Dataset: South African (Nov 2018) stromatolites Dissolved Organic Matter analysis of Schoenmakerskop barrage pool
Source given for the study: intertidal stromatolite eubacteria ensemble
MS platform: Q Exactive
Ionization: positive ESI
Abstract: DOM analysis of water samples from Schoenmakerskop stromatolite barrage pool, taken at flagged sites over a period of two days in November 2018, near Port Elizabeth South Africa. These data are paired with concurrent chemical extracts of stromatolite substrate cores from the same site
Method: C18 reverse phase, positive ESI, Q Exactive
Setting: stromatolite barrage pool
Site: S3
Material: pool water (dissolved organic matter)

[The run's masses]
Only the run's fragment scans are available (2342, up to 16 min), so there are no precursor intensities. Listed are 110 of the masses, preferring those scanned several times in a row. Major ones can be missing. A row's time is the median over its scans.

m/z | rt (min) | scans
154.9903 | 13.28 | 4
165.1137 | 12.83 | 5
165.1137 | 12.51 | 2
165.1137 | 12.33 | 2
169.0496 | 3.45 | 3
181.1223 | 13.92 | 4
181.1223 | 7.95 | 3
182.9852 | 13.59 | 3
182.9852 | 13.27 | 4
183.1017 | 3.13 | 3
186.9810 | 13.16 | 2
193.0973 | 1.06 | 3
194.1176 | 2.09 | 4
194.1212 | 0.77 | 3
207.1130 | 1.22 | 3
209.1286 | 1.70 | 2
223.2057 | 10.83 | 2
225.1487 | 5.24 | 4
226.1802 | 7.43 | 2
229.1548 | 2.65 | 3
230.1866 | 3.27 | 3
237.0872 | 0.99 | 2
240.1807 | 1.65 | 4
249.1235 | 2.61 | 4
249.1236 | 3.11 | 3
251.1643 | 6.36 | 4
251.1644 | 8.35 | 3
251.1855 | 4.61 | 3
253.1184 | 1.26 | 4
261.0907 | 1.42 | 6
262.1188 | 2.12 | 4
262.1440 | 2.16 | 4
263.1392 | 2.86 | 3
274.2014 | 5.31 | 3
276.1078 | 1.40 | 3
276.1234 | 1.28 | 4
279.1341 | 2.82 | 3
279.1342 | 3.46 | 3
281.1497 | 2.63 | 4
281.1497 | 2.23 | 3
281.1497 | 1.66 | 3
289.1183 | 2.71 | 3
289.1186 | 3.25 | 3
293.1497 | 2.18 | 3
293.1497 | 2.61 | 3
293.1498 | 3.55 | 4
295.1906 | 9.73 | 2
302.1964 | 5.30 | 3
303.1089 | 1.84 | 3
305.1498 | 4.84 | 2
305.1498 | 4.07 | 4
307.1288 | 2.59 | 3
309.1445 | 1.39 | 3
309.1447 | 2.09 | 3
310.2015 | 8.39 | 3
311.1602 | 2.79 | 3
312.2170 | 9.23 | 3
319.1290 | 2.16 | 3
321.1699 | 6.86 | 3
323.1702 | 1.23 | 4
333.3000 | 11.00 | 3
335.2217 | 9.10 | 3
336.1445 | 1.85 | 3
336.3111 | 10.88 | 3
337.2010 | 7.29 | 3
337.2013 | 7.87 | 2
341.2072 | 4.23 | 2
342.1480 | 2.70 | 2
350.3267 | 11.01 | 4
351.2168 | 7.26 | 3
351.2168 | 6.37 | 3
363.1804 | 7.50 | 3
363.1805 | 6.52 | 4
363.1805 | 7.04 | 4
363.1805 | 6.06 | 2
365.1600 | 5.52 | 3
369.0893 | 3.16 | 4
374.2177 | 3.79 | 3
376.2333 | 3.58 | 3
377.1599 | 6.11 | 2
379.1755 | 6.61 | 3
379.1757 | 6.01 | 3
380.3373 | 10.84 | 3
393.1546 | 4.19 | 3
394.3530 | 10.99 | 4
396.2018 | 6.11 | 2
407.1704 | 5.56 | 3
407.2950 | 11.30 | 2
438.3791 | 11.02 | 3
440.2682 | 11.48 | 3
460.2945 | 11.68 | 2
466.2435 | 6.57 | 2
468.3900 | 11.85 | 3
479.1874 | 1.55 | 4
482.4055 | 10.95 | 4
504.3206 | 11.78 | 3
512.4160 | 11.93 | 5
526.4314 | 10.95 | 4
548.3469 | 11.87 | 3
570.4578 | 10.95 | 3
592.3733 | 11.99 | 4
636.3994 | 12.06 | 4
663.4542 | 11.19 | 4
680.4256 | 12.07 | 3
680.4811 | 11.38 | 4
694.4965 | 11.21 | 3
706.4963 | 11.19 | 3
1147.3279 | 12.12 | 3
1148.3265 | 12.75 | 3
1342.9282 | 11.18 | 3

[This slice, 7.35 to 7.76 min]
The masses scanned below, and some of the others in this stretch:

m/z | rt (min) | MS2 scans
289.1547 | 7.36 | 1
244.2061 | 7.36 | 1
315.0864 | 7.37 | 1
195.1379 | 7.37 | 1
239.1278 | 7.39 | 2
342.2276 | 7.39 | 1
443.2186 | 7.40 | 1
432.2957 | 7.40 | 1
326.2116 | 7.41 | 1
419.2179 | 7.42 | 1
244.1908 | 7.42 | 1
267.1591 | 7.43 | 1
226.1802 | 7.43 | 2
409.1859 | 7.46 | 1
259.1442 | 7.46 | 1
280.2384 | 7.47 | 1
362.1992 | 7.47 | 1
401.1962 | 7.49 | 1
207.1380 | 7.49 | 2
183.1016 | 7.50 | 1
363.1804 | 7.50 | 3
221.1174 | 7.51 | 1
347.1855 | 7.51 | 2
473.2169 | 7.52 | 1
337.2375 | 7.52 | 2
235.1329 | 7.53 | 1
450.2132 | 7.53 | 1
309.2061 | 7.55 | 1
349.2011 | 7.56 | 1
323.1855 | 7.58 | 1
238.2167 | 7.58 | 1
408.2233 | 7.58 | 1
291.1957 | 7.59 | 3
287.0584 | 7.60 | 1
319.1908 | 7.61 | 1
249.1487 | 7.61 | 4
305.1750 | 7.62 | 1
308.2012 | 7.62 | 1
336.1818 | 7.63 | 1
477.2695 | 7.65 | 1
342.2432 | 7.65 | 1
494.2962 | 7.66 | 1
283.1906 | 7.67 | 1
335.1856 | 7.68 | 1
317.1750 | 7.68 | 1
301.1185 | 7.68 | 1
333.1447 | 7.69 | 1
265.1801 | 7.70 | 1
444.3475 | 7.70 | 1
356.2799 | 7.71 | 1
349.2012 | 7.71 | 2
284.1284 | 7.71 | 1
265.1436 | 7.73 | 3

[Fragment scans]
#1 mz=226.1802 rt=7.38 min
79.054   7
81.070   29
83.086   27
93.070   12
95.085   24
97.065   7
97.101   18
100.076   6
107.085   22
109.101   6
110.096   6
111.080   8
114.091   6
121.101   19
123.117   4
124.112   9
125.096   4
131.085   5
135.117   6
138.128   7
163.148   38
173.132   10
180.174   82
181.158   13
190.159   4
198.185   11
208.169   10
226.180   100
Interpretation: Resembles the [M+H-H2O]+ spectrum of Brassylic acid (O=C(O)CCCCCCCCCCCC(=O)O, m/z 227.1642); the precursor differs by +HN -O. Ion formula C13H24NO2+. Most simply O replaced by NH (such as acid to amide), position undetermined. The link is tentative.
Peak formulas, by exact mass: 226.180 precursor; 208.169 C13H22NO+ (H2O lost); 190.159 C13H20N+ (2 H2O lost); 181.158 C12H21O+ (CH3NO lost); 180.174 C12H22N+ (CH2O2 lost); 173.132 C13H17+ (2 H2O + NH3 lost); 163.148 C12H19+ (CH5NO2 lost); 138.128 C9H16N+ (C4H8O2 lost); 135.117 C10H15+ (C3H9NO2 lost); 131.085 C10H11+; 125.096 C8H13O+ (C5H11NO lost); 124.112 C8H14N+ (C5H10O2 lost); 123.117 C9H15+ (C4H9NO2 lost); 114.091 C6H12NO+ (C7H12O lost); 111.080 C7H11O+ (C6H13NO lost); 110.096 C7H12N+ (C6H12O2 lost); 109.101 C8H13+ (C5H11NO2 lost); 107.085 C8H11+ (C5H13NO2 lost); 100.076 C5H10NO+ (C8H14O lost); 97.101 C7H13+ (C6H11NO2 lost); 97.065 C6H9O+ (C7H15NO lost); 95.085 C7H11+ (C6H13NO2 lost); 93.070 C7H9+ (C6H15NO2 lost); 83.086 C6H11+ (C7H13NO2 lost); 81.070 C6H9+ (C7H15NO2 lost); 79.054 C6H7+ (C7H17NO2 lost)

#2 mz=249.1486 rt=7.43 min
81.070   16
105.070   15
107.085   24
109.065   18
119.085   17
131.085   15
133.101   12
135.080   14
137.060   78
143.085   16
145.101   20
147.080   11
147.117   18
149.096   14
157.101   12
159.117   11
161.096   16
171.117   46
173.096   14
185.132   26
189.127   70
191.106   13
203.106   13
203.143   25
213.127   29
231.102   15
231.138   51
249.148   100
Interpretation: Ion formula C15H21O3+; adduct and structure open.
Peak formulas, by exact mass: 249.148 precursor; 231.138 C15H19O2+ (H2O lost); 213.127 C15H17O+ (2 H2O lost); 203.143 C14H19O+ (CH2O2 lost); 203.106 C13H15O2+ (C2H6O lost); 191.106 C12H15O2+ (C3H6O lost); 189.127 C13H17O+ (C2H4O2 lost); 185.132 C14H17+ (CH2O2 + H2O lost); 173.096 C12H13O+ (C3H8O2 lost); 171.117 C13H15+ (C2H6O3 lost); 161.096 C11H13O+ (C4H8O2 lost); 159.117 C12H15+ (C3H6O3 lost); 157.101 C12H13+ (C3H8O3 lost); 149.096 C10H13O+ (C5H8O2 lost); 147.117 C11H15+ (C4H6O3 lost); 147.080 C10H11O+ (C5H10O2 lost); 145.101 C11H13+ (C4H8O3 lost); 143.085 C11H11+ (C4H10O3 lost); 137.060 C8H9O2+ (C7H12O lost); 135.080 C9H11O+ (C6H10O2 lost); 131.085 C10H11+ (C5H10O3 lost); 119.085 C9H11+ (C6H10O3 lost); 109.065 C7H9O+ (C8H12O2 lost); 107.085 C8H11+ (C7H10O3 lost); 105.070 C8H9+ (C7H12O3 lost); 81.070 C6H9+ (C9H12O3 lost)

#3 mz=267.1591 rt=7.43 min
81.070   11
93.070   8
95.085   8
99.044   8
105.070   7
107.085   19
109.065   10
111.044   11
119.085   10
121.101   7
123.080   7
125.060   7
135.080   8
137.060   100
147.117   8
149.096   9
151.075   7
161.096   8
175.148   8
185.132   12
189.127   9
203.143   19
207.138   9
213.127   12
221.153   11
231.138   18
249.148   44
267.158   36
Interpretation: Ion formula C15H23O4+; adduct and structure open.
Peak formulas, by exact mass: 267.158 precursor; 249.148 C15H21O3+ (H2O lost); 231.138 C15H19O2+ (2 H2O lost); 221.153 C14H21O2+ (CH2O2 lost); 213.127 C15H17O+ (3 H2O lost); 207.138 C13H19O2+ (C2H4O2 lost); 203.143 C14H19O+ (CH2O2 + H2O lost); 189.127 C13H17O+ (C2H6O3 lost); 185.132 C14H17+; 175.148 C13H19+ (C2H4O4 lost); 161.096 C11H13O+ (C4H10O3 lost); 151.075 C9H11O2+ (C6H12O2 lost); 149.096 C10H13O+ (C5H10O3 lost); 147.117 C11H15+ (C4H8O4 lost); 137.060 C8H9O2+ (C7H14O2 lost); 135.080 C9H11O+ (C6H12O3 lost); 125.060 C7H9O2+ (C8H14O2 lost); 123.080 C8H11O+ (C7H12O3 lost); 119.085 C9H11+ (C6H12O4 lost); 111.044 C6H7O2+ (C9H16O2 lost); 109.065 C7H9O+ (C8H14O3 lost); 107.085 C8H11+ (C7H12O4 lost); 105.070 C8H9+ (C7H14O4 lost); 99.044 C5H7O2+ (C10H16O2 lost); 95.085 C7H11+ (C8H12O4 lost); 93.070 C7H9+ (C8H14O4 lost); 81.070 C6H9+ (C9H14O4 lost)

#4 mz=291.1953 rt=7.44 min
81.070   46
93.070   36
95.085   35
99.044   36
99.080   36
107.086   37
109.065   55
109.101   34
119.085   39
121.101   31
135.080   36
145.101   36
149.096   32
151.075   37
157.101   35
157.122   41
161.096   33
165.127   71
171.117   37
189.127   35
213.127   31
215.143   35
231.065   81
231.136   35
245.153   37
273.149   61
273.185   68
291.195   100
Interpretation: C18H27O3+; most likely C18H26O3 as [M+H]+. No structure assigned.
Peak formulas, by exact mass: 291.195 precursor; 273.185 C18H25O2+ (H2O lost); 245.153 C16H21O2+ (C2H6O lost); 215.143 C15H19O+ (C3H8O2 lost); 213.127 C15H17O+; 189.127 C13H17O+ (C5H10O2 lost); 171.117 C13H15+ (C5H12O3 lost); 165.127 C11H17O+ (C7H10O2 lost); 161.096 C11H13O+ (C7H14O2 lost); 157.122 C9H17O2+ (C9H10O lost); 157.101 C12H13+ (C6H14O3 lost); 151.075 C9H11O2+ (C9H16O lost); 149.096 C10H13O+ (C8H14O2 lost); 145.101 C11H13+ (C7H14O3 lost); 135.080 C9H11O+ (C9H16O2 lost); 119.085 C9H11+ (C9H16O3 lost); 109.101 C8H13+ (C10H14O3 lost); 109.065 C7H9O+ (C11H18O2 lost); 107.086 C8H11+ (C10H16O3 lost); 99.080 C6H11O+ (C12H16O2 lost); 99.044 C5H7O2+ (C13H20O lost); 95.085 C7H11+ (C11H16O3 lost); 93.070 C7H9+ (C11H18O3 lost); 81.070 C6H9+

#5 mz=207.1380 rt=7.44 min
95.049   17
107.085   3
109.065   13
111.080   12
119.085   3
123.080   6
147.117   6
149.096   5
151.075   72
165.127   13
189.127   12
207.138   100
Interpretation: Ion formula C13H19O2+; adduct and structure open.
Peak formulas, by exact mass: 207.138 precursor; 189.127 C13H17O+ (H2O lost); 165.127 C11H17O+ (C2H2O lost); 151.075 C9H11O2+ (C4H8 lost); 149.096 C10H13O+ (C3H6O lost); 147.117 C11H15+ (C2H4O2 lost); 123.080 C8H11O+ (C5H8O lost); 119.085 C9H11+ (C4H8O2 lost); 111.080 C7H11O+ (C6H8O lost); 109.065 C7H9O+ (C6H10O lost); 107.085 C8H11+ (C5H8O2 lost); 95.049 C6H7O+ (C7H12O lost)

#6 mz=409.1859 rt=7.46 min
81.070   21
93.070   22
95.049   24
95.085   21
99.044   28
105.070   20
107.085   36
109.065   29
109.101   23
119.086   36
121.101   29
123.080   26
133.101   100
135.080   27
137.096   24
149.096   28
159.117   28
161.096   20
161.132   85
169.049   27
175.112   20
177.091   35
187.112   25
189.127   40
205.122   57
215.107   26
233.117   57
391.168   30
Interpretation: C21H29O8+; most likely C21H28O8 as [M+H]+. No structure assigned.
Peak formulas, by exact mass: 233.117 C14H17O3+ (C7H12O5 lost); 215.107 C14H15O2+ (C7H14O6 lost); 205.122 C13H17O2+; 189.127 C13H17O+; 187.112 C13H15O+; 177.091 C11H13O2+; 175.112 C12H15O+; 169.049 C8H9O4+; 161.132 C12H17+; 161.096 C11H13O+; 159.117 C12H15+; 149.096 C10H13O+; 137.096 C9H13O+; 135.080 C9H11O+; 123.080 C8H11O+; 119.086 C9H11+; 109.101 C8H13+; 109.065 C7H9O+; 107.085 C8H11+; 105.070 C8H9+; 99.044 C5H7O2+; 95.085 C7H11+; 95.049 C6H7O+; 93.070 C7H9+; 81.070 C6H9+

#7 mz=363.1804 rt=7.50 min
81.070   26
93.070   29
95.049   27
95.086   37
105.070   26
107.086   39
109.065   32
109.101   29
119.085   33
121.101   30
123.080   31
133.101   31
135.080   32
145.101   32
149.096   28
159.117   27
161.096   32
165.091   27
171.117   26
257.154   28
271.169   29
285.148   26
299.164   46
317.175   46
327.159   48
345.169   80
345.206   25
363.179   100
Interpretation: C20H27O6+; most likely C20H26O6 as [M+H]+. No structure assigned.
Peak formulas, by exact mass: 363.179 precursor; 345.169 C20H25O5+ (H2O lost); 327.159 C20H23O4+ (2 H2O lost); 317.175 C19H25O4+ (CH2O2 lost); 299.164 C19H23O3+ (CH2O2 + H2O lost); 285.148 C18H21O3+ (C2H6O3 lost); 271.169 C18H23O2+ (C2H4O4 lost); 257.154 C17H21O2+ (C3H6O4 lost); 171.117 C13H15+ (C7H12O6 lost); 165.091 C10H13O2+ (C10H14O4 lost); 161.096 C11H13O+; 159.117 C12H15+; 149.096 C10H13O+; 145.101 C11H13+; 135.080 C9H11O+; 123.080 C8H11O+; 119.085 C9H11+; 109.101 C8H13+; 109.065 C7H9O+; 107.086 C8H11+; 105.070 C8H9+; 95.086 C7H11+; 95.049 C6H7O+; 93.070 C7H9+; 81.070 C6H9+

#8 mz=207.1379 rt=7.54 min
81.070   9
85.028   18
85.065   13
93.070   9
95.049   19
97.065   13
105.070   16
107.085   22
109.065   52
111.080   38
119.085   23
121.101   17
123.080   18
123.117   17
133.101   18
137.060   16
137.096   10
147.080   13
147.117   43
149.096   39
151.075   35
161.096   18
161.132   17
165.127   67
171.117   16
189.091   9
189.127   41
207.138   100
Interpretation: Ion formula C13H19O2+; adduct and structure open.
Peak formulas, by exact mass: 207.138 precursor; 189.127 C13H17O+ (H2O lost); 171.117 C13H15+ (2 H2O lost); 165.127 C11H17O+ (C2H2O lost); 161.132 C12H17+ (CH2O2 lost); 161.096 C11H13O+ (C2H6O lost); 151.075 C9H11O2+ (C4H8 lost); 149.096 C10H13O+ (C3H6O lost); 147.117 C11H15+ (C2H4O2 lost); 147.080 C10H11O+ (C3H8O lost); 137.096 C9H13O+ (C4H6O lost); 137.060 C8H9O2+ (C5H10 lost); 123.117 C9H15+ (C4H4O2 lost); 123.080 C8H11O+ (C5H8O lost); 119.085 C9H11+ (C4H8O2 lost); 111.080 C7H11O+ (C6H8O lost); 109.065 C7H9O+ (C6H10O lost); 107.085 C8H11+ (C5H8O2 lost); 105.070 C8H9+ (C5H10O2 lost); 97.065 C6H9O+ (C7H10O lost); 95.049 C6H7O+ (C7H12O lost); 93.070 C7H9+ (C6H10O2 lost); 85.065 C5H9O+ (C8H10O lost); 85.028 C4H5O2+ (C9H14 lost); 81.070 C6H9+ (C7H10O2 lost)

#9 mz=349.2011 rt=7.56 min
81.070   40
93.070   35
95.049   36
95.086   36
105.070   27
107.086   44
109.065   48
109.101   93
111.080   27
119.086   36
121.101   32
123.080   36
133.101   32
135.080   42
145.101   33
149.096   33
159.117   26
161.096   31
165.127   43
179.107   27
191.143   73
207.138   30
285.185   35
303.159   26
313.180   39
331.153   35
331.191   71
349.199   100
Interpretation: Ion formula C20H29O5+; adduct and structure open.
Peak formulas, by exact mass: 349.199 precursor; 331.191 C20H27O4+ (H2O lost); 313.180 C20H25O3+ (2 H2O lost); 303.159 C18H23O4+ (C2H6O lost); 285.185 C19H25O2+ (CH2O2 + H2O lost); 207.138 C13H19O2+ (C7H10O3 lost); 191.143 C13H19O+ (C7H10O4 lost); 179.107 C11H15O2+ (C9H14O3 lost); 165.127 C11H17O+ (C9H12O4 lost); 161.096 C11H13O+ (C9H16O4 lost); 159.117 C12H15+ (C8H14O5 lost); 149.096 C10H13O+; 145.101 C11H13+; 135.080 C9H11O+; 123.080 C8H11O+; 119.086 C9H11+; 111.080 C7H11O+; 109.101 C8H13+; 109.065 C7H9O+; 107.086 C8H11+; 105.070 C8H9+; 95.086 C7H11+; 95.049 C6H7O+; 93.070 C7H9+; 81.070 C6H9+

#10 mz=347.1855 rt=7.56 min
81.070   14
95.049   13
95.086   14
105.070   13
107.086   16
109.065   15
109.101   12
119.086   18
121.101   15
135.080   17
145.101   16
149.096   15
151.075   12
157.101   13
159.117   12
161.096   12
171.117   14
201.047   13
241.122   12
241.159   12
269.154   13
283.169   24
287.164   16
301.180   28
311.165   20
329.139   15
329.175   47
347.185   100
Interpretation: Ion formula C20H27O5+; adduct and structure open.
Peak formulas, by exact mass: 347.185 precursor; 329.175 C20H25O4+ (H2O lost); 311.165 C20H23O3+ (2 H2O lost); 301.180 C19H25O3+ (CH2O2 lost); 287.164 C18H23O3+ (C2H4O2 lost); 283.169 C19H23O2+ (CH2O2 + H2O lost); 269.154 C18H21O2+ (C2H6O3 lost); 241.159 C17H21O+ (C3H6O4 lost); 241.122 C16H17O2+ (C4H10O3 lost); 171.117 C13H15+ (C7H12O5 lost); 161.096 C11H13O+ (C9H14O4 lost); 159.117 C12H15+ (C8H12O5 lost); 157.101 C12H13+ (C8H14O5 lost); 151.075 C9H11O2+ (C11H16O3 lost); 149.096 C10H13O+ (C10H14O4 lost); 145.101 C11H13+; 135.080 C9H11O+; 119.086 C9H11+; 109.101 C8H13+; 109.065 C7H9O+; 107.086 C8H11+; 105.070 C8H9+; 95.086 C7H11+; 95.049 C6H7O+; 81.070 C6H9+

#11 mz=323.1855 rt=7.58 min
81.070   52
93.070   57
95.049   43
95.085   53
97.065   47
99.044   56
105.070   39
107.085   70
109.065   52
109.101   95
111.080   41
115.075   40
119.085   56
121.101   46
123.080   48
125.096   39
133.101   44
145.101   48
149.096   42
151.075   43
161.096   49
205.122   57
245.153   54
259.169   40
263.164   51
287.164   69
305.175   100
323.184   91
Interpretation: C18H27O5+; most likely C18H26O5 as [M+H]+. No structure assigned.
Peak formulas, by exact mass: 323.184 precursor; 305.175 C18H25O4+ (H2O lost); 287.164 C18H23O3+ (2 H2O lost); 263.164 C16H23O3+ (C2H4O2 lost); 259.169 C17H23O2+ (CH2O2 + H2O lost); 245.153 C16H21O2+ (C2H6O3 lost); 205.122 C13H17O2+ (C5H10O3 lost); 161.096 C11H13O+ (C7H14O4 lost); 151.075 C9H11O2+ (C9H16O3 lost); 149.096 C10H13O+ (C8H14O4 lost); 145.101 C11H13+ (C7H14O5 lost); 125.096 C8H13O+ (C10H14O4 lost); 123.080 C8H11O+; 119.085 C9H11+; 115.075 C6H11O2+; 111.080 C7H11O+; 109.101 C8H13+; 109.065 C7H9O+; 107.085 C8H11+; 105.070 C8H9+; 99.044 C5H7O2+; 97.065 C6H9O+; 95.085 C7H11+; 95.049 C6H7O+; 93.070 C7H9+; 81.070 C6H9+

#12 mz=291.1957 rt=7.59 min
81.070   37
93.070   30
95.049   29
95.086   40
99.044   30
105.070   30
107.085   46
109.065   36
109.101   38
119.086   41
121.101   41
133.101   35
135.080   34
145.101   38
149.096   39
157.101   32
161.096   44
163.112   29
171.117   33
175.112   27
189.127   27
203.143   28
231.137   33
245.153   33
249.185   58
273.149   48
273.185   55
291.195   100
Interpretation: Ion formula C18H27O3+; adduct and structure open.
Peak formulas, by exact mass: 291.195 precursor; 273.185 C18H25O2+ (H2O lost); 249.185 C16H25O2+ (C2H2O lost); 245.153 C16H21O2+ (C2H6O lost); 231.137 C15H19O2+ (C3H8O lost); 203.143 C14H19O+ (C4H8O2 lost); 189.127 C13H17O+ (C5H10O2 lost); 175.112 C12H15O+ (C6H12O2 lost); 171.117 C13H15+ (C5H12O3 lost); 163.112 C11H15O+ (C7H12O2 lost); 161.096 C11H13O+ (C7H14O2 lost); 157.101 C12H13+ (C6H14O3 lost); 149.096 C10H13O+ (C8H14O2 lost); 145.101 C11H13+ (C7H14O3 lost); 135.080 C9H11O+ (C9H16O2 lost); 119.086 C9H11+ (C9H16O3 lost); 109.101 C8H13+ (C10H14O3 lost); 109.065 C7H9O+ (C11H18O2 lost); 107.085 C8H11+ (C10H16O3 lost); 105.070 C8H9+ (C10H18O3 lost); 99.044 C5H7O2+ (C13H20O lost); 95.086 C7H11+ (C11H16O3 lost); 95.049 C6H7O+ (C12H20O2 lost); 93.070 C7H9+ (C11H18O3 lost); 81.070 C6H9+

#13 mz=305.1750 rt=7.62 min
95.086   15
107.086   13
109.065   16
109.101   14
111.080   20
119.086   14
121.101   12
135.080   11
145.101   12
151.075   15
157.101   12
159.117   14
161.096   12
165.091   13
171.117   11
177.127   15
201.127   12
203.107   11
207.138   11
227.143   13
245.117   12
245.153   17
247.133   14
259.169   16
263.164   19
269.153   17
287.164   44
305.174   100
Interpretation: Ion formula C18H25O4+; adduct and structure open.
Peak formulas, by exact mass: 305.174 precursor; 287.164 C18H23O3+ (H2O lost); 269.153 C18H21O2+ (2 H2O lost); 263.164 C16H23O3+ (C2H2O lost); 259.169 C17H23O2+ (CH2O2 lost); 247.133 C15H19O3+ (C3H6O lost); 245.153 C16H21O2+ (C2H4O2 lost); 245.117 C15H17O3+ (C3H8O lost); 227.143 C16H19O+ (C2H6O3 lost); 207.138 C13H19O2+ (C5H6O2 lost); 203.107 C13H15O2+ (C5H10O2 lost); 201.127 C14H17O+ (C4H8O3 lost); 177.127 C12H17O+ (C6H8O3 lost); 171.117 C13H15+ (C5H10O4 lost); 165.091 C10H13O2+ (C8H12O2 lost); 161.096 C11H13O+ (C7H12O3 lost); 159.117 C12H15+ (C6H10O4 lost); 157.101 C12H13+ (C6H12O4 lost); 151.075 C9H11O2+ (C9H14O2 lost); 145.101 C11H13+ (C7H12O4 lost); 135.080 C9H11O+ (C9H14O3 lost); 119.086 C9H11+ (C9H14O4 lost); 111.080 C7H11O+ (C11H14O3 lost); 109.101 C8H13+ (C10H12O4 lost); 109.065 C7H9O+ (C11H16O3 lost); 107.086 C8H11+ (C10H14O4 lost); 95.086 C7H11+

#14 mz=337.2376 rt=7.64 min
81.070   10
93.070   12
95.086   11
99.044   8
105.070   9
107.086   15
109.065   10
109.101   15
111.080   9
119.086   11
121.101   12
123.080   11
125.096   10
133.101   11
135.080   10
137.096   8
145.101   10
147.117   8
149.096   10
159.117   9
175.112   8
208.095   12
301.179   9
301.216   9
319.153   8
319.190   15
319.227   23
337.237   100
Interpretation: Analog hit: FA 18:2;O3 | [M+H-2H2O]+ | delta +44.0262 | +C2H4O. That gives C20H33O4+. The scaffold is a hypothesis.
Peak formulas, by exact mass: 337.237 precursor; 319.227 C20H31O3+ (H2O lost); 301.216 C20H29O2+ (2 H2O lost); 175.112 C12H15O+ (C8H18O3 lost); 159.117 C12H15+ (C8H18O4 lost); 149.096 C10H13O+ (C10H20O3 lost); 147.117 C11H15+ (C9H18O4 lost); 145.101 C11H13+ (C9H20O4 lost); 137.096 C9H13O+; 135.080 C9H11O+; 125.096 C8H13O+; 123.080 C8H11O+; 119.086 C9H11+; 111.080 C7H11O+; 109.101 C8H13+; 109.065 C7H9O+; 107.086 C8H11+; 105.070 C8H9+; 99.044 C5H7O2+; 95.086 C7H11+; 93.070 C7H9+; 81.070 C6H9+

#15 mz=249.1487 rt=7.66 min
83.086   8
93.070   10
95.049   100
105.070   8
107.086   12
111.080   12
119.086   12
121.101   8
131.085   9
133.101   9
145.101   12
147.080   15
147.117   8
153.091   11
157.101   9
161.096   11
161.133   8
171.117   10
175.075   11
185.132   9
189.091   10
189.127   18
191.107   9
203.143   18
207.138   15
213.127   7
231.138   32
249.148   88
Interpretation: C15H21O3+; most likely C15H20O3 as [M+H]+. No structure assigned.
Peak formulas, by exact mass: 249.148 precursor; 231.138 C15H19O2+ (H2O lost); 213.127 C15H17O+ (2 H2O lost); 207.138 C13H19O2+ (C2H2O lost); 203.143 C14H19O+ (CH2O2 lost); 191.107 C12H15O2+ (C3H6O lost); 189.127 C13H17O+ (C2H4O2 lost); 189.091 C12H13O2+ (C3H8O lost); 185.132 C14H17+ (CH2O2 + H2O lost); 175.075 C11H11O2+ (C4H10O lost); 171.117 C13H15+ (C2H6O3 lost); 161.133 C12H17+ (C3H4O3 lost); 161.096 C11H13O+ (C4H8O2 lost); 157.101 C12H13+ (C3H8O3 lost); 153.091 C9H13O2+ (C6H8O lost); 147.117 C11H15+ (C4H6O3 lost); 147.080 C10H11O+ (C5H10O2 lost); 145.101 C11H13+ (C4H8O3 lost); 131.085 C10H11+ (C5H10O3 lost); 119.086 C9H11+ (C6H10O3 lost); 111.080 C7H11O+ (C8H10O2 lost); 107.086 C8H11+ (C7H10O3 lost); 105.070 C8H9+ (C7H12O3 lost); 95.049 C6H7O+ (C9H14O2 lost); 93.070 C7H9+ (C8H12O3 lost); 83.086 C6H11+ (C9H10O3 lost)

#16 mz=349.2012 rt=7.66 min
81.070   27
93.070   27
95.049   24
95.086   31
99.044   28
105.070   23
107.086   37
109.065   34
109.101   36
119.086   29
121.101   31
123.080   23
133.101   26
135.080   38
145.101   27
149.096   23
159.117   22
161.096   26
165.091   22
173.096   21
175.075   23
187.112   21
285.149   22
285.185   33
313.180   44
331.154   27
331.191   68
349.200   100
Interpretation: Ion formula C20H29O5+; adduct and structure open.
Possible structures (probability): CC1=CC2C(C(O)C(O)C(C)=CC34OC3(CC(C)C4O)C1=O)C2(C)C as [M+H]+, p=6%; Ingol, CC1=CC23OC2(CC(C)C3O)C(=O)C(C)C(O)C2C(C(O)C1O)C2(C)C as [M+H-H2O]+, p=4%; none of these, p=90%
Peak formulas, by exact mass: 349.200 precursor; 331.191 C20H27O4+ (H2O lost); 313.180 C20H25O3+ (2 H2O lost); 285.185 C19H25O2+ (CH2O2 + H2O lost); 285.149 C18H21O3+; 187.112 C13H15O+ (C7H14O4 lost); 175.075 C11H11O2+ (C9H18O3 lost); 173.096 C12H13O+ (C8H16O4 lost); 165.091 C10H13O2+ (C10H16O3 lost); 161.096 C11H13O+ (C9H16O4 lost); 159.117 C12H15+ (C8H14O5 lost); 149.096 C10H13O+; 145.101 C11H13+; 135.080 C9H11O+; 123.080 C8H11O+; 119.086 C9H11+; 109.101 C8H13+; 109.065 C7H9O+; 107.086 C8H11+; 105.070 C8H9+; 99.044 C5H7O2+; 95.086 C7H11+; 95.049 C6H7O+; 93.070 C7H9+; 81.070 C6H9+

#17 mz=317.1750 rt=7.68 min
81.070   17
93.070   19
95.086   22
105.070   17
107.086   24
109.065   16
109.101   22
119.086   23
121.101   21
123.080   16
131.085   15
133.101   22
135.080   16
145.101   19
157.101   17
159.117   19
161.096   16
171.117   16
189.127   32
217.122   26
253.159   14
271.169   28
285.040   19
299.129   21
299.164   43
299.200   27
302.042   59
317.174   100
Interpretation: Ion formula C19H25O4+; adduct and structure open.
Peak formulas, by exact mass: 317.174 precursor; 299.164 C19H23O3+ (H2O lost); 271.169 C18H23O2+ (CH2O2 lost); 253.159 C18H21O+ (CH2O2 + H2O lost); 217.122 C14H17O2+ (C5H8O2 lost); 189.127 C13H17O+ (C6H8O3 lost); 171.117 C13H15+ (C6H10O4 lost); 161.096 C11H13O+ (C8H12O3 lost); 159.117 C12H15+ (C7H10O4 lost); 157.101 C12H13+ (C7H12O4 lost); 145.101 C11H13+ (C8H12O4 lost); 135.080 C9H11O+ (C10H14O3 lost); 131.085 C10H11+ (C9H14O4 lost); 123.080 C8H11O+ (C11H14O3 lost); 119.086 C9H11+ (C10H14O4 lost); 109.101 C8H13+; 109.065 C7H9O+; 107.086 C8H11+; 105.070 C8H9+; 95.086 C7H11+; 93.070 C7H9+; 81.070 C6H9+

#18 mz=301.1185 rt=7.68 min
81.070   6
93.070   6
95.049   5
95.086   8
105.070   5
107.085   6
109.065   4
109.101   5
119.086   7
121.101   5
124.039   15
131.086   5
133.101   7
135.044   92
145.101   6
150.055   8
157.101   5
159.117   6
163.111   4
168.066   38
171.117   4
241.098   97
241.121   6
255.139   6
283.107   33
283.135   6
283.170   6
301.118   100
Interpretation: Ion formula C16H17N2O4+; adduct and structure open.
Peak formulas, by exact mass: 301.118 precursor; 283.107 C16H15N2O3+ (H2O lost); 241.098 C14H13N2O2+ (C2H4O2 lost); 171.117 C13H15+ (C3H2N2O4 lost); 168.066 C8H10NO3+ (C8H7NO lost); 159.117 C12H15+ (C4H2N2O4 lost); 157.101 C12H13+ (C4H4N2O4 lost); 150.055 C8H8NO2+ (C8H9NO2 lost); 145.101 C11H13+ (C5H4N2O4 lost); 135.044 C8H7O2+ (C8H10N2O2 lost); 131.086 C10H11+ (C6H6N2O4 lost); 124.039 C6H6NO2+ (C10H11NO2 lost); 119.086 C9H11+ (C7H6N2O4 lost); 109.101 C8H13+ (C8H4N2O4 lost); 109.065 C7H9O+ (C9H8N2O3 lost); 107.085 C8H11+ (C8H6N2O4 lost); 105.070 C8H9+ (C8H8N2O4 lost); 95.086 C7H11+; 95.049 C6H7O+; 93.070 C7H9+; 81.070 C6H9+

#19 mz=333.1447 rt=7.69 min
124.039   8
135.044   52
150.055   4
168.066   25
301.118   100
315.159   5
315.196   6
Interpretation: Best ion formula, uncertain: C17H21N2O5+. This spectrum alone may not be enough to confirm it.
Peak formulas, by exact mass: 301.118 C16H17N2O4+ (CH4O lost); 168.066 C8H10NO3+ (C9H11NO2 lost); 150.055 C8H8NO2+ (C9H13NO3 lost); 135.044 C8H7O2+ (C9H14N2O3 lost); 124.039 C6H6NO2+

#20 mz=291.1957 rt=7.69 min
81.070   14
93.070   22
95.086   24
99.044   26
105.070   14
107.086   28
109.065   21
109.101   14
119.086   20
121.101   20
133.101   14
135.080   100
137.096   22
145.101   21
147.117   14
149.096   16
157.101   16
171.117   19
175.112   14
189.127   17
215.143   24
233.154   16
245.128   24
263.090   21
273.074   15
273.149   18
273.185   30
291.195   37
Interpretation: C18H27O3+; most likely C18H26O3 as [M+H]+. No structure assigned.
Possible structures for C18H26O3 [M+H]+ (probability): 15,16-bisnor-13-oxo-8(17),11Elabdadien-19-oic acid, C=C1CCC2C(C)(C(=O)O)CCCC2(C)C1C=CC(C)=O, p=9%; CC(=O)C=CC=C(C)C=CC12OC1(C)CC(O)CC2(C)C (in silico), p=4%; none of these, p=87%
Peak formulas, by exact mass: 291.195 precursor; 273.185 C18H25O2+ (H2O lost); 233.154 C15H21O2+ (C3H6O lost); 215.143 C15H19O+ (C3H8O2 lost); 189.127 C13H17O+ (C5H10O2 lost); 175.112 C12H15O+ (C6H12O2 lost); 171.117 C13H15+ (C5H12O3 lost); 157.101 C12H13+ (C6H14O3 lost); 149.096 C10H13O+ (C8H14O2 lost); 147.117 C11H15+ (C7H12O3 lost); 145.101 C11H13+ (C7H14O3 lost); 137.096 C9H13O+ (C9H14O2 lost); 135.080 C9H11O+ (C9H16O2 lost); 119.086 C9H11+ (C9H16O3 lost); 109.101 C8H13+ (C10H14O3 lost); 109.065 C7H9O+ (C11H18O2 lost); 107.086 C8H11+ (C10H16O3 lost); 105.070 C8H9+ (C10H18O3 lost); 99.044 C5H7O2+ (C13H20O lost); 95.086 C7H11+ (C11H16O3 lost); 93.070 C7H9+ (C11H18O3 lost); 81.070 C6H9+

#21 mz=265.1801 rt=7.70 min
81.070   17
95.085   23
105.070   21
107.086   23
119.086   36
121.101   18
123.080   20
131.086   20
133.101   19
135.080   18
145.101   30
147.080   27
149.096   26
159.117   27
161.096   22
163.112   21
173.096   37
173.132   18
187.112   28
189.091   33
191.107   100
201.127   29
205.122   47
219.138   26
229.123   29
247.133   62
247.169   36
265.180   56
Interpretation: Ion formula C16H25O3+; adduct and structure open.
Peak formulas, by exact mass: 265.180 precursor; 247.169 C16H23O2+ (H2O lost); 219.138 C14H19O2+ (C2H6O lost); 205.122 C13H17O2+ (C3H8O lost); 201.127 C14H17O+; 191.107 C12H15O2+ (C4H10O lost); 187.112 C13H15O+; 173.132 C13H17+ (C3H8O3 lost); 163.112 C11H15O+ (C5H10O2 lost); 161.096 C11H13O+ (C5H12O2 lost); 159.117 C12H15+ (C4H10O3 lost); 149.096 C10H13O+ (C6H12O2 lost); 147.080 C10H11O+ (C6H14O2 lost); 145.101 C11H13+ (C5H12O3 lost); 135.080 C9H11O+ (C7H14O2 lost); 131.086 C10H11+ (C6H14O3 lost); 123.080 C8H11O+ (C8H14O2 lost); 119.086 C9H11+ (C7H14O3 lost); 107.086 C8H11+ (C8H14O3 lost); 105.070 C8H9+ (C8H16O3 lost); 95.085 C7H11+ (C9H14O3 lost); 81.070 C6H9+ (C10H16O3 lost)

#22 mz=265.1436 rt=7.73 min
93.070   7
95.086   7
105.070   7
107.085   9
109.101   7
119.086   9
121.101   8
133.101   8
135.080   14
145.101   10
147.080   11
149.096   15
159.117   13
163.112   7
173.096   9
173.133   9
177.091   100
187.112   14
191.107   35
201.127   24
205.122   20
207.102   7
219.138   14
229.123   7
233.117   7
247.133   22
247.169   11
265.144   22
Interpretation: Ion formula C15H21O4+; adduct and structure open.
Peak formulas, by exact mass: 265.144 precursor; 247.133 C15H19O3+ (H2O lost); 233.117 C14H17O3+ (CH4O lost); 229.123 C15H17O2+ (2 H2O lost); 219.138 C14H19O2+ (CH2O2 lost); 207.102 C12H15O3+ (C3H6O lost); 205.122 C13H17O2+ (C2H4O2 lost); 201.127 C14H17O+ (CH2O2 + H2O lost); 191.107 C12H15O2+ (C3H6O2 lost); 187.112 C13H15O+ (C2H6O3 lost); 177.091 C11H13O2+ (C4H8O2 lost); 173.133 C13H17+ (C2H4O4 lost); 173.096 C12H13O+ (C3H8O3 lost); 163.112 C11H15O+ (C4H6O3 lost); 159.117 C12H15+ (C3H6O4 lost); 149.096 C10H13O+ (C5H8O3 lost); 147.080 C10H11O+ (C5H10O3 lost); 145.101 C11H13+ (C4H8O4 lost); 135.080 C9H11O+ (C6H10O3 lost); 119.086 C9H11+ (C6H10O4 lost); 109.101 C8H13+ (C7H8O4 lost); 107.085 C8H11+ (C7H10O4 lost); 105.070 C8H9+ (C7H12O4 lost); 95.086 C7H11+ (C8H10O4 lost); 93.070 C7H9+ (C8H12O4 lost)

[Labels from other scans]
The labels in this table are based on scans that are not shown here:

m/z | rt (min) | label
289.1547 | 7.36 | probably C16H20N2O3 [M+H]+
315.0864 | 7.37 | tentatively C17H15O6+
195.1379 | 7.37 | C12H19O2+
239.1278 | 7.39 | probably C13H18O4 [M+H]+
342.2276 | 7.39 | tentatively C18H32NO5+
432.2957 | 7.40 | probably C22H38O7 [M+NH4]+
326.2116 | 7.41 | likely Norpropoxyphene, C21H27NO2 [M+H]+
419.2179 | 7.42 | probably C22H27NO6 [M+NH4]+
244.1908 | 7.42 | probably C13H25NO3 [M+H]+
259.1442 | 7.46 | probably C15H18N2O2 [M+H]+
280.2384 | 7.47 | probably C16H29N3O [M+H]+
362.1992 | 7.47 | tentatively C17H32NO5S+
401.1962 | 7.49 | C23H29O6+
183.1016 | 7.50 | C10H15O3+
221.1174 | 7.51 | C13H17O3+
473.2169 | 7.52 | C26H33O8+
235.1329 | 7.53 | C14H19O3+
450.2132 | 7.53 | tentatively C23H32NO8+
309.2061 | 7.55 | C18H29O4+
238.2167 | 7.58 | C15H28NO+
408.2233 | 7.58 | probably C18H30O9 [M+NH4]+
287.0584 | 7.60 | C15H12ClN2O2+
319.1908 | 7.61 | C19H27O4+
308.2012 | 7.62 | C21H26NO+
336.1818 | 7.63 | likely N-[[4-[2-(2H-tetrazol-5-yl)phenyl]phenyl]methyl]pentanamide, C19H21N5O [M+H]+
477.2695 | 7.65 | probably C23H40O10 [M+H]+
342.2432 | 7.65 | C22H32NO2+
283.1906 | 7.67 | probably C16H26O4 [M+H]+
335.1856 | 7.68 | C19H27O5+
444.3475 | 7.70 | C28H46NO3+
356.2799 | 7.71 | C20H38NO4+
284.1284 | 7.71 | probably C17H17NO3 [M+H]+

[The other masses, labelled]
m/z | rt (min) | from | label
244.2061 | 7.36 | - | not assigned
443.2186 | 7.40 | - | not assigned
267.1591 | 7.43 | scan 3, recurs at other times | C15H23O4+ (perhaps background, or a peak's tail)
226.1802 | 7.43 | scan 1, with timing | probably [M+H-H2O]+ of the molecule that gives 244.1908 (C13H25NO3)
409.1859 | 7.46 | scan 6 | probably C21H28O8 [M+H]+
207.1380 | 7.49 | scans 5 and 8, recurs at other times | C13H19O2+ (perhaps background, or a peak's tail)
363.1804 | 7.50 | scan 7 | probably C20H26O6 [M+H]+
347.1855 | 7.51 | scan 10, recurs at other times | C20H27O5+ (perhaps background, or a peak's tail)
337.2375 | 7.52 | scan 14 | C20H33O4+
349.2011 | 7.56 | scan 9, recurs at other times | C20H29O5+ (perhaps background, or a peak's tail)
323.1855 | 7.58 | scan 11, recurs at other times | probably C18H26O5 [M+H]+ (perhaps background, or a peak's tail)
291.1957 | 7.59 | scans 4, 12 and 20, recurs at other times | probably C18H26O3 [M+H]+ (perhaps background, or a peak's tail)
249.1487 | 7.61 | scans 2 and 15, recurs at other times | probably C15H20O3 [M+H]+ (perhaps background, or a peak's tail)
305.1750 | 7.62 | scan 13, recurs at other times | C18H25O4+ (perhaps background, or a peak's tail)
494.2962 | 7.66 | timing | probably [M+NH4]+ of the molecule that gives 477.2695 (C23H40O10)
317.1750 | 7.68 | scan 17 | C19H25O4+
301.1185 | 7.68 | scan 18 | C16H17N2O4+
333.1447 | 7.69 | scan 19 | tentatively C17H21N2O5+
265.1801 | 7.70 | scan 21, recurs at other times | C16H25O3+ (perhaps background, or a peak's tail)
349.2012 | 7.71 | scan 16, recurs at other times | C20H29O5+ (perhaps background, or a peak's tail)
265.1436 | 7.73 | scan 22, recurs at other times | C15H21O4+ (perhaps background, or a peak's tail)

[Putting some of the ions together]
- At 7.42 min, 2 masses probably come from one molecule, C13H25NO3: 244.1908 [M+H]+ and 226.1802 [M+H-H2O]+.
- At 7.65 min, 2 masses probably come from one molecule, C23H40O10: 477.2695 [M+H]+ and 494.2962 [M+NH4]+.